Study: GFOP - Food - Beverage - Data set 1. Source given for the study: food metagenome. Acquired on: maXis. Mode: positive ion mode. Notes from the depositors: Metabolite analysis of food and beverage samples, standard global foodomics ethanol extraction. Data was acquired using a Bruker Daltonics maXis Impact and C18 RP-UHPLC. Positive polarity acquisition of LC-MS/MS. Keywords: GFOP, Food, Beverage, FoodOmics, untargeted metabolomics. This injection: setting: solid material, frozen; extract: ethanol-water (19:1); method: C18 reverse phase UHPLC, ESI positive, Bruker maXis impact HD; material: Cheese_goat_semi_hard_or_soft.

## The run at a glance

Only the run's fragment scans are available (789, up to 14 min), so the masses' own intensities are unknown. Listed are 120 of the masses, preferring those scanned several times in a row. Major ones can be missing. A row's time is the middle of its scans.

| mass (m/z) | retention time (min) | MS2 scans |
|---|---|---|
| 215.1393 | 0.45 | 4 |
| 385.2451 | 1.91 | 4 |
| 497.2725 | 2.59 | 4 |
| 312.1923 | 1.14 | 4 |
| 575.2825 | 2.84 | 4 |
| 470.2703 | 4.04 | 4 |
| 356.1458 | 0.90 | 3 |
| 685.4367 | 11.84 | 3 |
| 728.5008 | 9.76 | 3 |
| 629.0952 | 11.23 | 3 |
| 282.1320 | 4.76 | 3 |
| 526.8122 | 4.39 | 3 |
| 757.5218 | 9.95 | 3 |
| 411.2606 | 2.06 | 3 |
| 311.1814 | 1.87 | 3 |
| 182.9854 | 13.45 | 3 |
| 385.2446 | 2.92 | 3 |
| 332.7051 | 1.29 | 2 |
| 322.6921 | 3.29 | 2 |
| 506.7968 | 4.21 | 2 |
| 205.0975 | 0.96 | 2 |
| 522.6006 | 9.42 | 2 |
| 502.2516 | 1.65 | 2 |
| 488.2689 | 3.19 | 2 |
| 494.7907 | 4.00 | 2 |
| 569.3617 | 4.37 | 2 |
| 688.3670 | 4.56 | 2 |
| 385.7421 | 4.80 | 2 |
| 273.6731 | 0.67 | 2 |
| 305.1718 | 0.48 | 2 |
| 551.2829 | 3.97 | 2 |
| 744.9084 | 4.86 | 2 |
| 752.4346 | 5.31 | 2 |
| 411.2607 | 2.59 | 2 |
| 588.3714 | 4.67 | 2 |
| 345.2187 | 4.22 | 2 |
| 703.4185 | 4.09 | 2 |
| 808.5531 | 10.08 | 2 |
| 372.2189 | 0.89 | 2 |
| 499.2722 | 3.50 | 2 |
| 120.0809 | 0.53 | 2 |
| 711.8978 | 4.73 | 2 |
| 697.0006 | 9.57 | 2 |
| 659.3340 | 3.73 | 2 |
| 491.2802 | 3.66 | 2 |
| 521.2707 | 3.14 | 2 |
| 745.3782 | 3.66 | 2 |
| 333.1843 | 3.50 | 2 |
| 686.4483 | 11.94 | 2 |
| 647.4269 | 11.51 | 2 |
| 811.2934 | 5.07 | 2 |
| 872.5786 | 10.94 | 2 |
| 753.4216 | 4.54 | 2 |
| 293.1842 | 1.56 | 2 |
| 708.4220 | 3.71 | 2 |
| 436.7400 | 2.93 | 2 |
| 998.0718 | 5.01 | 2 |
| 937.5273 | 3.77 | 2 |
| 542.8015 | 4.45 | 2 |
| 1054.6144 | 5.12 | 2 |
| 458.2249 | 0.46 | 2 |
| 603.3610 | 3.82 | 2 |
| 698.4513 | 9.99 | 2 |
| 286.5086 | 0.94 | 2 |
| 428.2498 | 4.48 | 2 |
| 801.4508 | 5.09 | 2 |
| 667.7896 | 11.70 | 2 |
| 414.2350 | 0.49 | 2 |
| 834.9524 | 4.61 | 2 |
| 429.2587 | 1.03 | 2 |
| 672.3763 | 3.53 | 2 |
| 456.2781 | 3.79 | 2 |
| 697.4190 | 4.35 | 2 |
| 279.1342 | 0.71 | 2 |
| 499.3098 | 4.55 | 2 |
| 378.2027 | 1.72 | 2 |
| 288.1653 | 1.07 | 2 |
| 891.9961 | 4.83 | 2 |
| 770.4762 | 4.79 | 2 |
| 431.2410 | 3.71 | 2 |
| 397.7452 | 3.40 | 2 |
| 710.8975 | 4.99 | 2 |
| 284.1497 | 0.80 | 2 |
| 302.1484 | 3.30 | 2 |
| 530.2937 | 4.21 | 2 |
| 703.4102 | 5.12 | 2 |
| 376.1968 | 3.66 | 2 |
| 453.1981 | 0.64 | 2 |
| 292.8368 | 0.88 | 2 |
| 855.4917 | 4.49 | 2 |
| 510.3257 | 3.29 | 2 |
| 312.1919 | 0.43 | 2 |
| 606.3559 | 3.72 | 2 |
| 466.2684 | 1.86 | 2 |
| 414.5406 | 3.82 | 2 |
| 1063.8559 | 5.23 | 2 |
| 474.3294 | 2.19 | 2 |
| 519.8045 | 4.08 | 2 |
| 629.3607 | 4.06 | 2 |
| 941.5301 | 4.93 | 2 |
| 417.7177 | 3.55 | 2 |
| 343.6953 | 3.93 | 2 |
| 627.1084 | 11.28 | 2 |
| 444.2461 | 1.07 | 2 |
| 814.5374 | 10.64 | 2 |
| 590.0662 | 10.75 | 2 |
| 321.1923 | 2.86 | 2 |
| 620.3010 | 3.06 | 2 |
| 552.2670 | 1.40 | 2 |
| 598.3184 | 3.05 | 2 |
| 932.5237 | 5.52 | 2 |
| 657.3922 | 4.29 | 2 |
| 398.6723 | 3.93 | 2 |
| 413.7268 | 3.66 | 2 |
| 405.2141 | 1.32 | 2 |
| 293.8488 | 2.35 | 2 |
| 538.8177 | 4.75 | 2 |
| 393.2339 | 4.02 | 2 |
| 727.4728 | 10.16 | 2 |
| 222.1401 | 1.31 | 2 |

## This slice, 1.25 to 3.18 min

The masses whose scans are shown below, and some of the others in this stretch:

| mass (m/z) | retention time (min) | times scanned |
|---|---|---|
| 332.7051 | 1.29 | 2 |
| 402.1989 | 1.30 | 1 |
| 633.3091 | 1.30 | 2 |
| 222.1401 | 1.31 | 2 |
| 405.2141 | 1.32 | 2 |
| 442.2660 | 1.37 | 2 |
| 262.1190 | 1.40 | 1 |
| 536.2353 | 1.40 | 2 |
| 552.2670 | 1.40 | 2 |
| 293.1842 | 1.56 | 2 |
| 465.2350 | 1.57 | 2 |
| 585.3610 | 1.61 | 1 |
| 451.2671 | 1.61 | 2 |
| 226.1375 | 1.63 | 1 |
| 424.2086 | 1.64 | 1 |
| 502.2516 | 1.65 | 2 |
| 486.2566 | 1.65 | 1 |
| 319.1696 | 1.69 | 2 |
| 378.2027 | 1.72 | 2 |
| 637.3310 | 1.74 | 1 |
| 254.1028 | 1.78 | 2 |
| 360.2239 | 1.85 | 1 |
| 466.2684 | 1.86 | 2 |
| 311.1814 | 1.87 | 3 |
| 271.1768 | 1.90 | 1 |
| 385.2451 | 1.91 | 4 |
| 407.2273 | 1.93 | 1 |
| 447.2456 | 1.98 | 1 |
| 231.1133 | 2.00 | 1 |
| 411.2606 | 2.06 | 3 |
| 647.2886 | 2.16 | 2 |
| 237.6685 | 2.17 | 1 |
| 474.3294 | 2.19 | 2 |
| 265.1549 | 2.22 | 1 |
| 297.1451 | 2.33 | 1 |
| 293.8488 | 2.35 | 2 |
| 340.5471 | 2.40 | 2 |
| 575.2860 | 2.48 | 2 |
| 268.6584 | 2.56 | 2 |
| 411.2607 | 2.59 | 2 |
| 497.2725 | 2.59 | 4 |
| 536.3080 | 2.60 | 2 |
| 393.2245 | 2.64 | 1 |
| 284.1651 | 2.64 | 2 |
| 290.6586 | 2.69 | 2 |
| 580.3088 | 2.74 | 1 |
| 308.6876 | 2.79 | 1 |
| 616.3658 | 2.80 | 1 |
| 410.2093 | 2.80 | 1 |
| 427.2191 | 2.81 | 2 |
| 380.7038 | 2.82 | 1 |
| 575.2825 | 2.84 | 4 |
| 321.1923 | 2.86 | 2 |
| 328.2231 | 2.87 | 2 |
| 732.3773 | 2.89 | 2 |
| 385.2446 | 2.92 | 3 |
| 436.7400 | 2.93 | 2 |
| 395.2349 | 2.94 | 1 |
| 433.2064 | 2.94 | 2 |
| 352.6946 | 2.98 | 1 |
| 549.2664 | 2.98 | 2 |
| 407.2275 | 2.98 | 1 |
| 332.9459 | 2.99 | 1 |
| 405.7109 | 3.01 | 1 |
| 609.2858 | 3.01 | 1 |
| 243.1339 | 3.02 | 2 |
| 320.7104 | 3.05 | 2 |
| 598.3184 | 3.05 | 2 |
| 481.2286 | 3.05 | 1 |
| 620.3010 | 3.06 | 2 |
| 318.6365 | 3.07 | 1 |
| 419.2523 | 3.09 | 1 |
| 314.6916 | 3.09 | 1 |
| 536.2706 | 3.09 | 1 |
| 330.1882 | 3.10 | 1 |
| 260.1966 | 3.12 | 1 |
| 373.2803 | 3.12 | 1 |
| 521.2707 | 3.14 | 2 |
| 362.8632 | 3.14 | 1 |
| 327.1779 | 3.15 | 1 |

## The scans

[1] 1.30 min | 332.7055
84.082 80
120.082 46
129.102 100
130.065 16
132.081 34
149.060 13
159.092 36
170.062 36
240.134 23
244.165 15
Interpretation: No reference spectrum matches. No formula scored well. Low-mass fragments fit 132.081 C9H10N+, 130.065 C9H8N+, 120.082 C8H10N+, 84.082 C5H10N+. Possible markers: 130.065 (indole methylene), 120.082 (phenylalanine immonium), 84.082 (lysine or pipecolate immonium).

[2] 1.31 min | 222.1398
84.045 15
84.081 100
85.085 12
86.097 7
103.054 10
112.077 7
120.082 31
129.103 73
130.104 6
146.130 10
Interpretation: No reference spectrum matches. No formula scored well. Low-mass fragments fit 129.103 C6H13N2O+.

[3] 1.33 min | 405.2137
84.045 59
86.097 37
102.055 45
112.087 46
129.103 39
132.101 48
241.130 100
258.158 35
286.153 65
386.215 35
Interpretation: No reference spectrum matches. No formula scored well. Low-mass fragments fit 129.103 C6H13N2O+, 112.087 C5H10N3+, 102.055 C4H8NO2+, 86.097 C5H12N+, 84.045 C4H6NO+. Possible markers: 86.097 (leucine or isoleucine immonium), 84.045 (glutamate or glutamine fragment).

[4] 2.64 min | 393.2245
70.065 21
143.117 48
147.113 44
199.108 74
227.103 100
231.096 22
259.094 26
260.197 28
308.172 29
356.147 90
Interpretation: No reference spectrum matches. No formula scored well. Low-mass fragments fit 147.113 C6H15N2O2+, 70.065 C4H8N+. Possible markers: 70.065 (proline immonium).

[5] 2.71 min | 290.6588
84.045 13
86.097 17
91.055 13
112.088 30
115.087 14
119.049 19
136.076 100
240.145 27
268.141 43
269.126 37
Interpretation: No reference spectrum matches. No formula scored well. Low-mass fragments fit 86.097 C5H12N+, 84.045 C4H6NO+. Possible markers: 86.097 (leucine or isoleucine immonium).

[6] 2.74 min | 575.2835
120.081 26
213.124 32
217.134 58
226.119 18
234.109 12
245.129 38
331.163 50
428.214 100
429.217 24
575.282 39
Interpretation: Likely NC(=O)CCC(NC(=O)C1CCCN1C(=O)C1CCCN1C(=O)C(N)Cc1ccccc1)C(=O)NC(CO)C(=O)O or a close isomer (C27H38N6O8, [M+H]+). (p = 0.75).
Fragment ions:
  575.282: C27H39N6O8+ (precursor)
  428.214: C18H30N5O7+
  331.163: C13H23N4O6+
  245.129: C14H17N2O2+
  234.109: C8H16N3O5+
  226.119: C10H16N3O3+
  217.134: C13H17N2O+
  213.124: C10H17N2O3+
  120.081: C8H10N+

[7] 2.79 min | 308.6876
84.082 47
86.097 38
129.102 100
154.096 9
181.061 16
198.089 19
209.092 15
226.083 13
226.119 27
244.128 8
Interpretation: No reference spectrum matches. No formula scored well. Low-mass fragments fit 86.097 C5H12N+, 84.082 C5H10N+. Possible markers: 86.097 (leucine or isoleucine immonium), 84.082 (lysine or pipecolate immonium).

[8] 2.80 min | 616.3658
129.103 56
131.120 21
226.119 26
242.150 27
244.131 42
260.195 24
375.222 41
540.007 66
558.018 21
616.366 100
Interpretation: Tentative composition C27H50N7O9+. (p = 0.58).
Fragment ions:
  616.366: C27H50N7O9+ (precursor)
  375.222: C11H31N6O8+
  244.131: C11H14N7+
  242.150: C11H20N3O3+
  226.119: C10H16N3O3+
  129.103: C6H13N2O+
Chance of each structure for C27H49N7O9 [M+H]+:
  CC(C)CC(NC(=O)C(CCCCN)NC(=O)C(CC(=O)O)NC(=O)C(CC(C)C)NC(=O)C(N)CCC(N)=O)C(=O)O (in silico), p=0.06
  CCC(C)C(NC(=O)C(CC(=O)O)NC(=O)C(N)CC(C)C)C(=O)NC(CCC(N)=O)C(=O)NC(CCCCN)C(=O)O, p=0.05
  not listed, p=0.89

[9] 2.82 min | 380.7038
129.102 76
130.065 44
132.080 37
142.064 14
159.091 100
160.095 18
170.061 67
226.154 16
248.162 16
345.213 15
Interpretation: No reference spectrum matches. No formula scored well. Low-mass fragments fit 159.091 C10H11N2+, 132.080 C9H10N+, 130.065 C9H8N+. Possible markers: 159.091 (tryptophan immonium), 130.065 (indole methylene).

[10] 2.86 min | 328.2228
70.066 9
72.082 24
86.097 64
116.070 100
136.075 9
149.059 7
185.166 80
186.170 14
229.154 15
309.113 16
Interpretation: Ion C16H30N3O4+, likely [M+H]+ of C16H29N3O4; structure open. (p = 0.97).
Fragment ions:
  229.154: C11H21N2O3+
  185.166: C10H21N2O+
  149.059: C9H9O2+
  116.070: C5H10NO2+
  86.097: C5H12N+
  70.066: C4H8N+
Chance of each structure for C16H29N3O4 [M+H]+:
  Ile-Val-Pro, CCC(C)C(N)C(=O)NC(C(=O)N1CCCC1C(=O)O)C(C)C, p=0.10
  Val-Ile-Pro, CCC(C)C(NC(=O)C(N)C(C)C)C(=O)N1CCCC1C(=O)O, p=0.08
  Leu-Val-Pro, CC(C)CC(N)C(=O)NC(C(=O)N1CCCC1C(=O)O)C(C)C, p=0.06
  Val-Leu-Pro, CC(C)CC(NC(=O)C(N)C(C)C)C(=O)N1CCCC1C(=O)O, p=0.04
  not listed, p=0.72

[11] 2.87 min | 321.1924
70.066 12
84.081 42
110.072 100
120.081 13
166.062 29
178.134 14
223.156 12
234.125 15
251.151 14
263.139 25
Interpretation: Ion C16H25N4O3+, likely [M+H]+ of C16H24N4O3; structure open. This scan alone may not settle the call. (p = 0.90).
Fragment ions:
  263.139: C14H19N2O3+
  251.151: C12H19N4O2+
  234.125: C12H16N3O2+
  223.156: C11H19N4O+
  178.134: C10H16N3+
  166.062: C7H8N3O2+
  120.081: C8H10N+
  110.072: C5H8N3+
  84.081: C5H10N+
  70.066: C4H8N+
Chance of each structure for C16H24N4O3 [M+H]+:
  CN=C(N)NCCCCNC(=O)C=Cc1ccc(O)c(OC)c1 (in silico), p=0.18
  not listed, p=0.82

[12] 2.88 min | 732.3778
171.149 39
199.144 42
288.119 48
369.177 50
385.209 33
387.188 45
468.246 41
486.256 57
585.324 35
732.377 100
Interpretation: Ion C31H54N7O13+, likely [M+H]+ of C31H53N7O13; structure open. (p = 0.79).
Fragment ions:
  732.377: C31H54N7O13+ (precursor)
  288.119: C11H18N3O6+
  199.144: C10H19N2O2+
  171.149: C9H19N2O+
Chance of each structure for C31H53N7O13 [M+H]+:
  CC(C)C(N)C(=O)NC(C(=O)NCC(=O)NC(CCC(=O)O)C(=O)NC(C(=O)NC(C(=O)NC(CCC(=O)O)C(=O)O)C(C)C)C(C)O)C(C)C (in silico), p=0.17
  not listed, p=0.83

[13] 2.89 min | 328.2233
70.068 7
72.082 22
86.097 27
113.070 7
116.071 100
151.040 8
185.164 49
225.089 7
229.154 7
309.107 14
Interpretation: Ion C16H30N3O4+, likely [M+H]+ of C16H29N3O4; structure open. (p = 0.97). Likely class: Carboxylic acids and derivatives.
Fragment ions:
  229.154: C11H21N2O3+
  151.040: C8H7O3+
  116.071: C5H10NO2+
  113.070: C5H9N2O+
  86.097: C5H12N+
  72.082: C4H10N+
Chance of each structure for C16H29N3O4 [M+H]+:
  Ile-Val-Pro, CCC(C)C(N)C(=O)NC(C(=O)N1CCCC1C(=O)O)C(C)C, p=0.10
  Val-Ile-Pro, CCC(C)C(NC(=O)C(N)C(C)C)C(=O)N1CCCC1C(=O)O, p=0.08
  Leu-Val-Pro, CC(C)CC(N)C(=O)NC(C(=O)N1CCCC1C(=O)O)C(C)C, p=0.06
  Val-Leu-Pro, CC(C)CC(NC(=O)C(N)C(C)C)C(=O)N1CCCC1C(=O)O, p=0.04
  not listed, p=0.72

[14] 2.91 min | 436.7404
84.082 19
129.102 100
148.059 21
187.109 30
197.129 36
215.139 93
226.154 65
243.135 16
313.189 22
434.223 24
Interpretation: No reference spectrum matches. No formula scored well.

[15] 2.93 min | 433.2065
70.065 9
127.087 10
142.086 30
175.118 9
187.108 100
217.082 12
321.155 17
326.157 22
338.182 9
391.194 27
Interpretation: Tentative composition C19H30N4NaO6+. Another ion of the same compound would help confirm this. (p = 0.60).
Fragment ions:
  391.194: C17H28N4NaO5+
  326.157: C14H25NNaO6+
  217.082: C8H13N2O5+
  187.108: C8H15N2O3+
  142.086: C7H12NO2+
  127.087: C6H11N2O+
  70.065: C4H8N+

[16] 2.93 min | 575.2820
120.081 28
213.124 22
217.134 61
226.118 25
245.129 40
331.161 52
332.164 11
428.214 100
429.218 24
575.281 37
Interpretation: Likely NC(=O)CCC(NC(=O)C1CCCN1C(=O)C1CCCN1C(=O)C(N)Cc1ccccc1)C(=O)NC(CO)C(=O)O or a close isomer (C27H38N6O8, [M+H]+). (p = 0.76). Likely class: Polypeptides.
Fragment ions:
  575.281: C27H39N6O8+ (precursor)
  428.214: C18H30N5O7+
  331.161: C13H23N4O6+
  245.129: C14H17N2O2+
  226.118: C10H16N3O3+
  217.134: C13H17N2O+
  213.124: C10H17N2O3+
  120.081: C8H10N+

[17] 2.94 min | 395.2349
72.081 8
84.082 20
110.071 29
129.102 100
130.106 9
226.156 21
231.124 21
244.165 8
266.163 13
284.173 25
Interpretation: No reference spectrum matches. No formula scored well. Low-mass fragments fit 110.071 C5H8N3+, 84.082 C5H10N+, 72.081 C4H10N+. Possible markers: 110.071 (histidine immonium), 84.082 (lysine or pipecolate immonium).

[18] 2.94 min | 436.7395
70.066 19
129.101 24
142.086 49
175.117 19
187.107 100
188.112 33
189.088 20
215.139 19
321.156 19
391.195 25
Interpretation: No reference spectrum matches. No formula scored well.

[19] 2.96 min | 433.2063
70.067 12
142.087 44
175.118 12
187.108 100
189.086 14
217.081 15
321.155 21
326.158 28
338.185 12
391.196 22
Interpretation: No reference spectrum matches. No formula scored well. Precursor loses C2H2O to 391.196.

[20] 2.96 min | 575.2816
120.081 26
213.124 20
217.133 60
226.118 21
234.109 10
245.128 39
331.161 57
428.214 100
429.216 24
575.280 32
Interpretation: Likely NC(=O)CCC(NC(=O)C1CCCN1C(=O)C1CCCN1C(=O)C(N)Cc1ccccc1)C(=O)NC(CO)C(=O)O or a close isomer (C27H38N6O8, [M+H]+). (p = 0.76).
Fragment ions:
  575.280: C27H39N6O8+ (precursor)
  428.214: C18H30N5O7+
  331.161: C13H23N4O6+
  245.128: C14H17N2O2+
  234.109: C8H16N3O5+
  226.118: C10H16N3O3+
  217.133: C13H17N2O+
  213.124: C10H17N2O3+
  120.081: C8H10N+

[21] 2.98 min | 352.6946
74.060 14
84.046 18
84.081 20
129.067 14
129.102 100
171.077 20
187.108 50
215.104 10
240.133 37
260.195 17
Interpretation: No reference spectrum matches. No formula scored well. Low-mass fragments fit 84.081 C5H10N+, 74.060 C3H8NO+. Possible markers: 84.081 (lysine or pipecolate immonium).

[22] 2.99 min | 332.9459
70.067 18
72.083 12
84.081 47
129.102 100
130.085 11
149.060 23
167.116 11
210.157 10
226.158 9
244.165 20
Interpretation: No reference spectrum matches. No formula scored well. Low-mass fragments fit 84.081 C5H10N+. Possible markers: 84.081 (lysine or pipecolate immonium).

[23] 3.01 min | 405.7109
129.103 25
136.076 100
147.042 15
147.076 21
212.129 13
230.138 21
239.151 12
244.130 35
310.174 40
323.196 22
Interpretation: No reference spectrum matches. No formula scored well. Low-mass fragments fit 147.076 C5H11N2O3+, 129.103 C6H13N2O+.

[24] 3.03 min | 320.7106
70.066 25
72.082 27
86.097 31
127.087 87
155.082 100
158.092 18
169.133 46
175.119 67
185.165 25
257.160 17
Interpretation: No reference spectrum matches. No formula scored well. Low-mass fragments fit 86.097 C5H12N+, 72.082 C4H10N+, 70.066 C4H8N+. Possible markers: 86.097 (leucine or isoleucine immonium), 70.066 (proline immonium).

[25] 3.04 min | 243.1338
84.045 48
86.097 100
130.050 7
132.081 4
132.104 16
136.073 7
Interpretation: Ion formula C11H19N2O4+; adduct and structure open. (p = 1.00).
Fragment ions:
  132.081: C9H10N+
  130.050: C5H8NO3+
  86.097: C5H12N+
  84.045: C4H6NO+

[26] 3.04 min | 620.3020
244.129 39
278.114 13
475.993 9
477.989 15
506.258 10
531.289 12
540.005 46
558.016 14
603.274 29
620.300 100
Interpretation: Ion formula C26H43N7NaO9+; adduct and structure open. Another ion of the same compound would help confirm this.

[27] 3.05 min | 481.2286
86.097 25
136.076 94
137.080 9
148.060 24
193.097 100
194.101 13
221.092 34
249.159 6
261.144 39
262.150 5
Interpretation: Ion C22H33N4O8+, likely [M+H]+ of C22H32N4O8; structure open. (p = 0.96).
Fragment ions:
  261.144: C11H21N2O5+
  249.159: C14H21N2O2+
  221.092: C11H13N2O3+
  193.097: C10H13N2O2+
  148.060: C5H10NO4+
  136.076: C8H10NO+
  86.097: C5H12N+
Chance of each structure for C22H32N4O8 [M+H]+:
  CC(C)CC(NC(=O)C(Cc1ccc(O)cc1)NC(=O)CN)C(=O)NC(CCC(=O)O)C(=O)O (in silico), p=0.19
  CCC(C)C(NC(=O)C(Cc1ccc(O)cc1)NC(=O)CN)C(=O)NC(CCC(=O)O)C(=O)O (in silico), p=0.03
  not listed, p=0.78

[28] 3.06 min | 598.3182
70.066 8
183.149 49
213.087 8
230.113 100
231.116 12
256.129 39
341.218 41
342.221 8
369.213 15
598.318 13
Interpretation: Ion C26H44N7O9+, likely [M+H]+ of C26H43N7O9; structure open. (p = 0.97). Likely class: Polypeptides.
Fragment ions:
  598.318: C26H44N7O9+ (precursor)
  256.129: C11H18N3O4+
  230.113: C9H16N3O4+
  213.087: C9H13N2O4+
  183.149: C10H19N2O+
  70.066: C4H8N+
Chance of each structure for C26H43N7O9 [M+H]+:
  CCC(C)C(NC(=O)C1CCCN1C(=O)CNC(=O)C(N)C(C)O)C(=O)N1CCCC1C(=O)NC(CC(N)=O)C(=O)O (in silico), p=0.15
  not listed, p=0.85

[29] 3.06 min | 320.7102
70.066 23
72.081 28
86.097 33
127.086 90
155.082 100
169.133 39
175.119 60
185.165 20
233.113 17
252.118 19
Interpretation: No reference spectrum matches. No formula scored well. Low-mass fragments fit 86.097 C5H12N+, 72.081 C4H10N+, 70.066 C4H8N+. Possible markers: 86.097 (leucine or isoleucine immonium), 70.066 (proline immonium).

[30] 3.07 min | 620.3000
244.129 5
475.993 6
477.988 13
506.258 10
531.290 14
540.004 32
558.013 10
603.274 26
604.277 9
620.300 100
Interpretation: Elutes with scan 28, and together they fit one molecule, C26H43N7O9, as [M+H]+ there and [M+Na]+ here. So this ion is probably C26H43N7NaO9+.

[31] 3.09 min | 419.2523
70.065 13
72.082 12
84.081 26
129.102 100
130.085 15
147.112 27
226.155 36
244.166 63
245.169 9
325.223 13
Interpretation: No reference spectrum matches. No formula scored well. Low-mass fragments fit 84.081 C5H10N+, 70.065 C4H8N+. Possible markers: 84.081 (lysine or pipecolate immonium).

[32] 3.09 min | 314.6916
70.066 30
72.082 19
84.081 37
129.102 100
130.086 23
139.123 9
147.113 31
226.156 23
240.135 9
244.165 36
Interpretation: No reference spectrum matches. No formula scored well. Low-mass fragments fit 84.081 C5H10N+, 72.082 C4H10N+, 70.066 C4H8N+. Possible markers: 84.081 (lysine or pipecolate immonium), 70.066 (proline immonium).

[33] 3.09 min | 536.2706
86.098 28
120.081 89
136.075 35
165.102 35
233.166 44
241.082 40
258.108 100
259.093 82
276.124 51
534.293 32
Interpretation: Ion C25H38N5O8+, likely [M+H]+ of C25H37N5O8; structure open. (p = 0.95).
Fragment ions:
  259.093: C10H15N2O6+
  258.108: C10H16N3O5+
  241.082: C10H13N2O5+
  233.166: C14H21N2O+
  165.102: C9H13N2O+
  136.075: C8H10NO+
  120.081: C8H10N+
  86.098: C5H12N+

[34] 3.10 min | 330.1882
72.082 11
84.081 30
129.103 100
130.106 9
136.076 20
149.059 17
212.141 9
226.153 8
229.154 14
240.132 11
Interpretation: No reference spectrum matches. No formula scored well. Low-mass fragments fit 84.081 C5H10N+, 72.082 C4H10N+. Possible markers: 84.081 (lysine or pipecolate immonium).

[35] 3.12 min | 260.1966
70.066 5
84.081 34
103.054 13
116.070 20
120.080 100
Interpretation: Ion formula C12H26N3O3+; adduct and structure open. This scan alone may not settle the call. (p = 0.92).
Fragment ions:
  120.080: C8H10N+
  116.070: C5H10NO2+
  103.054: C8H7+
  84.081: C5H10N+
  70.066: C4H8N+

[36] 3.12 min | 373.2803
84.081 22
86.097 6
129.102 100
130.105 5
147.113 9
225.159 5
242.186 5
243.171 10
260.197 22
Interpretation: Tentatively Lys-Ile-Leu, CCC(C)C(NC(=O)C(N)CCCCN)C(=O)NC(CC(C)C)C(=O)O or a related isomer (C18H36N4O4, [M+H]+). (p = 0.52).
Fragment ions:
  260.197: C12H26N3O3+
  243.171: C12H23N2O3+
  242.186: C12H24N3O2+
  225.159: C12H21N2O2+
  147.113: C6H15N2O2+
  129.102: C6H13N2O+
  86.097: C5H12N+
  84.081: C5H10N+

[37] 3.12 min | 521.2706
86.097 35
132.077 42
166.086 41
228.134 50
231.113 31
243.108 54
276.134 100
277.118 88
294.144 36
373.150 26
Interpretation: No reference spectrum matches. No formula scored well. Low-mass fragments fit 86.097 C5H12N+. Possible markers: 86.097 (leucine or isoleucine immonium).

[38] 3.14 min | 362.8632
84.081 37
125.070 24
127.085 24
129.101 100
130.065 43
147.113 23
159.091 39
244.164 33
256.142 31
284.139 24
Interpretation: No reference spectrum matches. No formula scored well. Low-mass fragments fit 147.113 C6H15N2O2+, 130.065 C9H8N+, 84.081 C5H10N+. Possible markers: 130.065 (indole methylene), 84.081 (lysine or pipecolate immonium).

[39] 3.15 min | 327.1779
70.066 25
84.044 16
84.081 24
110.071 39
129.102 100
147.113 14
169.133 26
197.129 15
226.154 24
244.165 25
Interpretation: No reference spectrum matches. Candidate ion formulas, none certain: C13H23N6O4+, score 0.12. Precursor loses C6H12O6 to 147.113. Low-mass fragments fit 147.113 C6H15N2O2+, 110.071 C5H8N3+, 84.081 C5H10N+, 84.044 C4H6NO+, 70.066 C4H8N+. Possible markers: 110.071 (histidine immonium), 84.081 (lysine or pipecolate immonium), 84.044 (glutamate or glutamine fragment).

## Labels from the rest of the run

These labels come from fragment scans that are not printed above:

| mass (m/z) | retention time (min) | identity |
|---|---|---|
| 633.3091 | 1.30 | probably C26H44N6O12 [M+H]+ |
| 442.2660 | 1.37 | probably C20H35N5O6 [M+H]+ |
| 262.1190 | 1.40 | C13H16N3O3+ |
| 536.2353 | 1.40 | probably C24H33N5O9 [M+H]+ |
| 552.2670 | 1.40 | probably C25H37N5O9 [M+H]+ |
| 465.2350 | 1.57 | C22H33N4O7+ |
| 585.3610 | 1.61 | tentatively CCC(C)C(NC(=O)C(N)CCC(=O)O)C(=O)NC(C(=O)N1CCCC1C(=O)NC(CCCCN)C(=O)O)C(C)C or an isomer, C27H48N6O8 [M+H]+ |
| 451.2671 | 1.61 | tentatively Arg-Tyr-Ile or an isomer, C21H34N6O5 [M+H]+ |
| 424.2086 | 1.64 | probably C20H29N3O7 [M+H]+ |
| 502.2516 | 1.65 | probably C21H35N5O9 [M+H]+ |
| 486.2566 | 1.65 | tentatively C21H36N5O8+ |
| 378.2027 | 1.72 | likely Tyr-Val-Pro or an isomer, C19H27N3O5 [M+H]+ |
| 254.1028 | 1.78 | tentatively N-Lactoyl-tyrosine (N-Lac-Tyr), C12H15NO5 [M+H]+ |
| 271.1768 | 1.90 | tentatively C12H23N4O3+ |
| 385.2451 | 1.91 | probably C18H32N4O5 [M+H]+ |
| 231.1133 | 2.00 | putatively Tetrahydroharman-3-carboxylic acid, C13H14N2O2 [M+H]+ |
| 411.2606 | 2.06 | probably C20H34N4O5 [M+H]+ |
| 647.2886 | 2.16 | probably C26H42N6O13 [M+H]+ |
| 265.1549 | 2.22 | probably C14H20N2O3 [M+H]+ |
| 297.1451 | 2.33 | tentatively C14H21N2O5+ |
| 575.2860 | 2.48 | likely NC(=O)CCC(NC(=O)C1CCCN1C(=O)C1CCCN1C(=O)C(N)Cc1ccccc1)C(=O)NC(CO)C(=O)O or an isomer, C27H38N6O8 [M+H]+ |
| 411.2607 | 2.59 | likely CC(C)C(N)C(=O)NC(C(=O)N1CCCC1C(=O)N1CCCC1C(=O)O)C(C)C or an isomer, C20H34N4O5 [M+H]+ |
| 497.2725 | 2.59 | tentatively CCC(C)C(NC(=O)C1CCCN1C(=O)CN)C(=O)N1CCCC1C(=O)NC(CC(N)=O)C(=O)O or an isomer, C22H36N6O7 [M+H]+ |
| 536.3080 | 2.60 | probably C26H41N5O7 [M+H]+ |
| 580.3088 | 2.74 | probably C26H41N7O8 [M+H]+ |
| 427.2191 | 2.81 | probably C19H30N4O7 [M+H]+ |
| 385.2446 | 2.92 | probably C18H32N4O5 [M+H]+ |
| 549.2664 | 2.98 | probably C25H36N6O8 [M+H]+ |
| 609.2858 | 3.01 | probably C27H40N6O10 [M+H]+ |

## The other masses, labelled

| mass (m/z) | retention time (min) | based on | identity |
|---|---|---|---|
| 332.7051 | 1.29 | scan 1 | unlabelled |
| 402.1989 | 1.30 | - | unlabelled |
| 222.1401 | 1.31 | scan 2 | unlabelled |
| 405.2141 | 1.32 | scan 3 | unlabelled |
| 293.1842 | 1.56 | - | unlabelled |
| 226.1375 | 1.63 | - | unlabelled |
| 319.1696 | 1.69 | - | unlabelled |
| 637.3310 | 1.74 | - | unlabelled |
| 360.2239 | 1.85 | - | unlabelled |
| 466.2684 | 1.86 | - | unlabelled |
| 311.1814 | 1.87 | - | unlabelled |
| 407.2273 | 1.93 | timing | probably [M+Na]+ of the molecule that gives 385.2451 (C18H32N4O5) |
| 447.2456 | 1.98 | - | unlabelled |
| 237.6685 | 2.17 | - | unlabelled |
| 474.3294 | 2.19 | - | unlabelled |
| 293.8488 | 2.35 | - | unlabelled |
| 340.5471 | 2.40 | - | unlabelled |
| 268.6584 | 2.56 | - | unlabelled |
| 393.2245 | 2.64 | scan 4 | unlabelled |
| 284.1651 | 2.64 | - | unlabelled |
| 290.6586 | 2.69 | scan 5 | unlabelled |
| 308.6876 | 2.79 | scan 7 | unlabelled |
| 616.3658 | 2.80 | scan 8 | tentatively C27H50N7O9+ |
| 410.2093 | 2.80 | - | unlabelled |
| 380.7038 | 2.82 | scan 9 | unlabelled |
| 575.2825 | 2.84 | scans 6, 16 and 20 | likely NC(=O)CCC(NC(=O)C1CCCN1C(=O)C1CCCN1C(=O)C(N)Cc1ccccc1)C(=O)NC(CO)C(=O)O or an isomer, C27H38N6O8 [M+H]+ |
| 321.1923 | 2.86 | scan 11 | probably C16H24N4O3 [M+H]+ |
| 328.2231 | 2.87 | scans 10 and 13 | probably C16H29N3O4 [M+H]+ |
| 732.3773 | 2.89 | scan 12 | probably C31H53N7O13 [M+H]+ |
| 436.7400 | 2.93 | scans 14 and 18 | unlabelled |
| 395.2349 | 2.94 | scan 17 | unlabelled |
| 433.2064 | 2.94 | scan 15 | tentatively C19H30N4NaO6+ |
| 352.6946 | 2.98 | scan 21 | unlabelled |
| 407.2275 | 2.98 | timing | probably [M+Na]+ of the molecule that gives 385.2446 (C18H32N4O5) |
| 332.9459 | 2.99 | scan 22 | unlabelled |
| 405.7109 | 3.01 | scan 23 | unlabelled |
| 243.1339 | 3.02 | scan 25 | C11H19N2O4+ |
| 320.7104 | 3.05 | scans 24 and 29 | unlabelled |
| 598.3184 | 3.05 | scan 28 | probably C26H43N7O9 [M+H]+ |
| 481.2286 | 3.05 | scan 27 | probably C22H32N4O8 [M+H]+ |
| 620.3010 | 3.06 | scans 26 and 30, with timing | probably [M+Na]+ of the molecule that gives 598.3184 (C26H43N7O9) |
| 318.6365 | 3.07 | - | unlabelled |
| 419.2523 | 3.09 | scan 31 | unlabelled |
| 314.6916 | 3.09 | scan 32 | unlabelled |
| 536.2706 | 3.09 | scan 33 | probably C25H37N5O8 [M+H]+ |
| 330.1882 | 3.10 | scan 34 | unlabelled |
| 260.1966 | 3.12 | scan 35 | probably C12H26N3O3+ |
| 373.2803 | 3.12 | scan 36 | tentatively Lys-Ile-Leu or an isomer, C18H36N4O4 [M+H]+ |
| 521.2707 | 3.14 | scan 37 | unlabelled |
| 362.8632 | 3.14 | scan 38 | unlabelled |
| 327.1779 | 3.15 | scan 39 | unlabelled |

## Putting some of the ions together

- At 1.91 min, 2 masses probably come from one molecule, C18H32N4O5: 385.2451 [M+H]+ and 407.2273 [M+Na]+.
- At 2.92 min, 2 masses probably come from one molecule, C18H32N4O5: 385.2446 [M+H]+ and 407.2275 [M+Na]+.
- At 3.05 min, 2 masses probably come from one molecule, C26H43N7O9: 598.3184 [M+H]+ and 620.3010 [M+Na]+.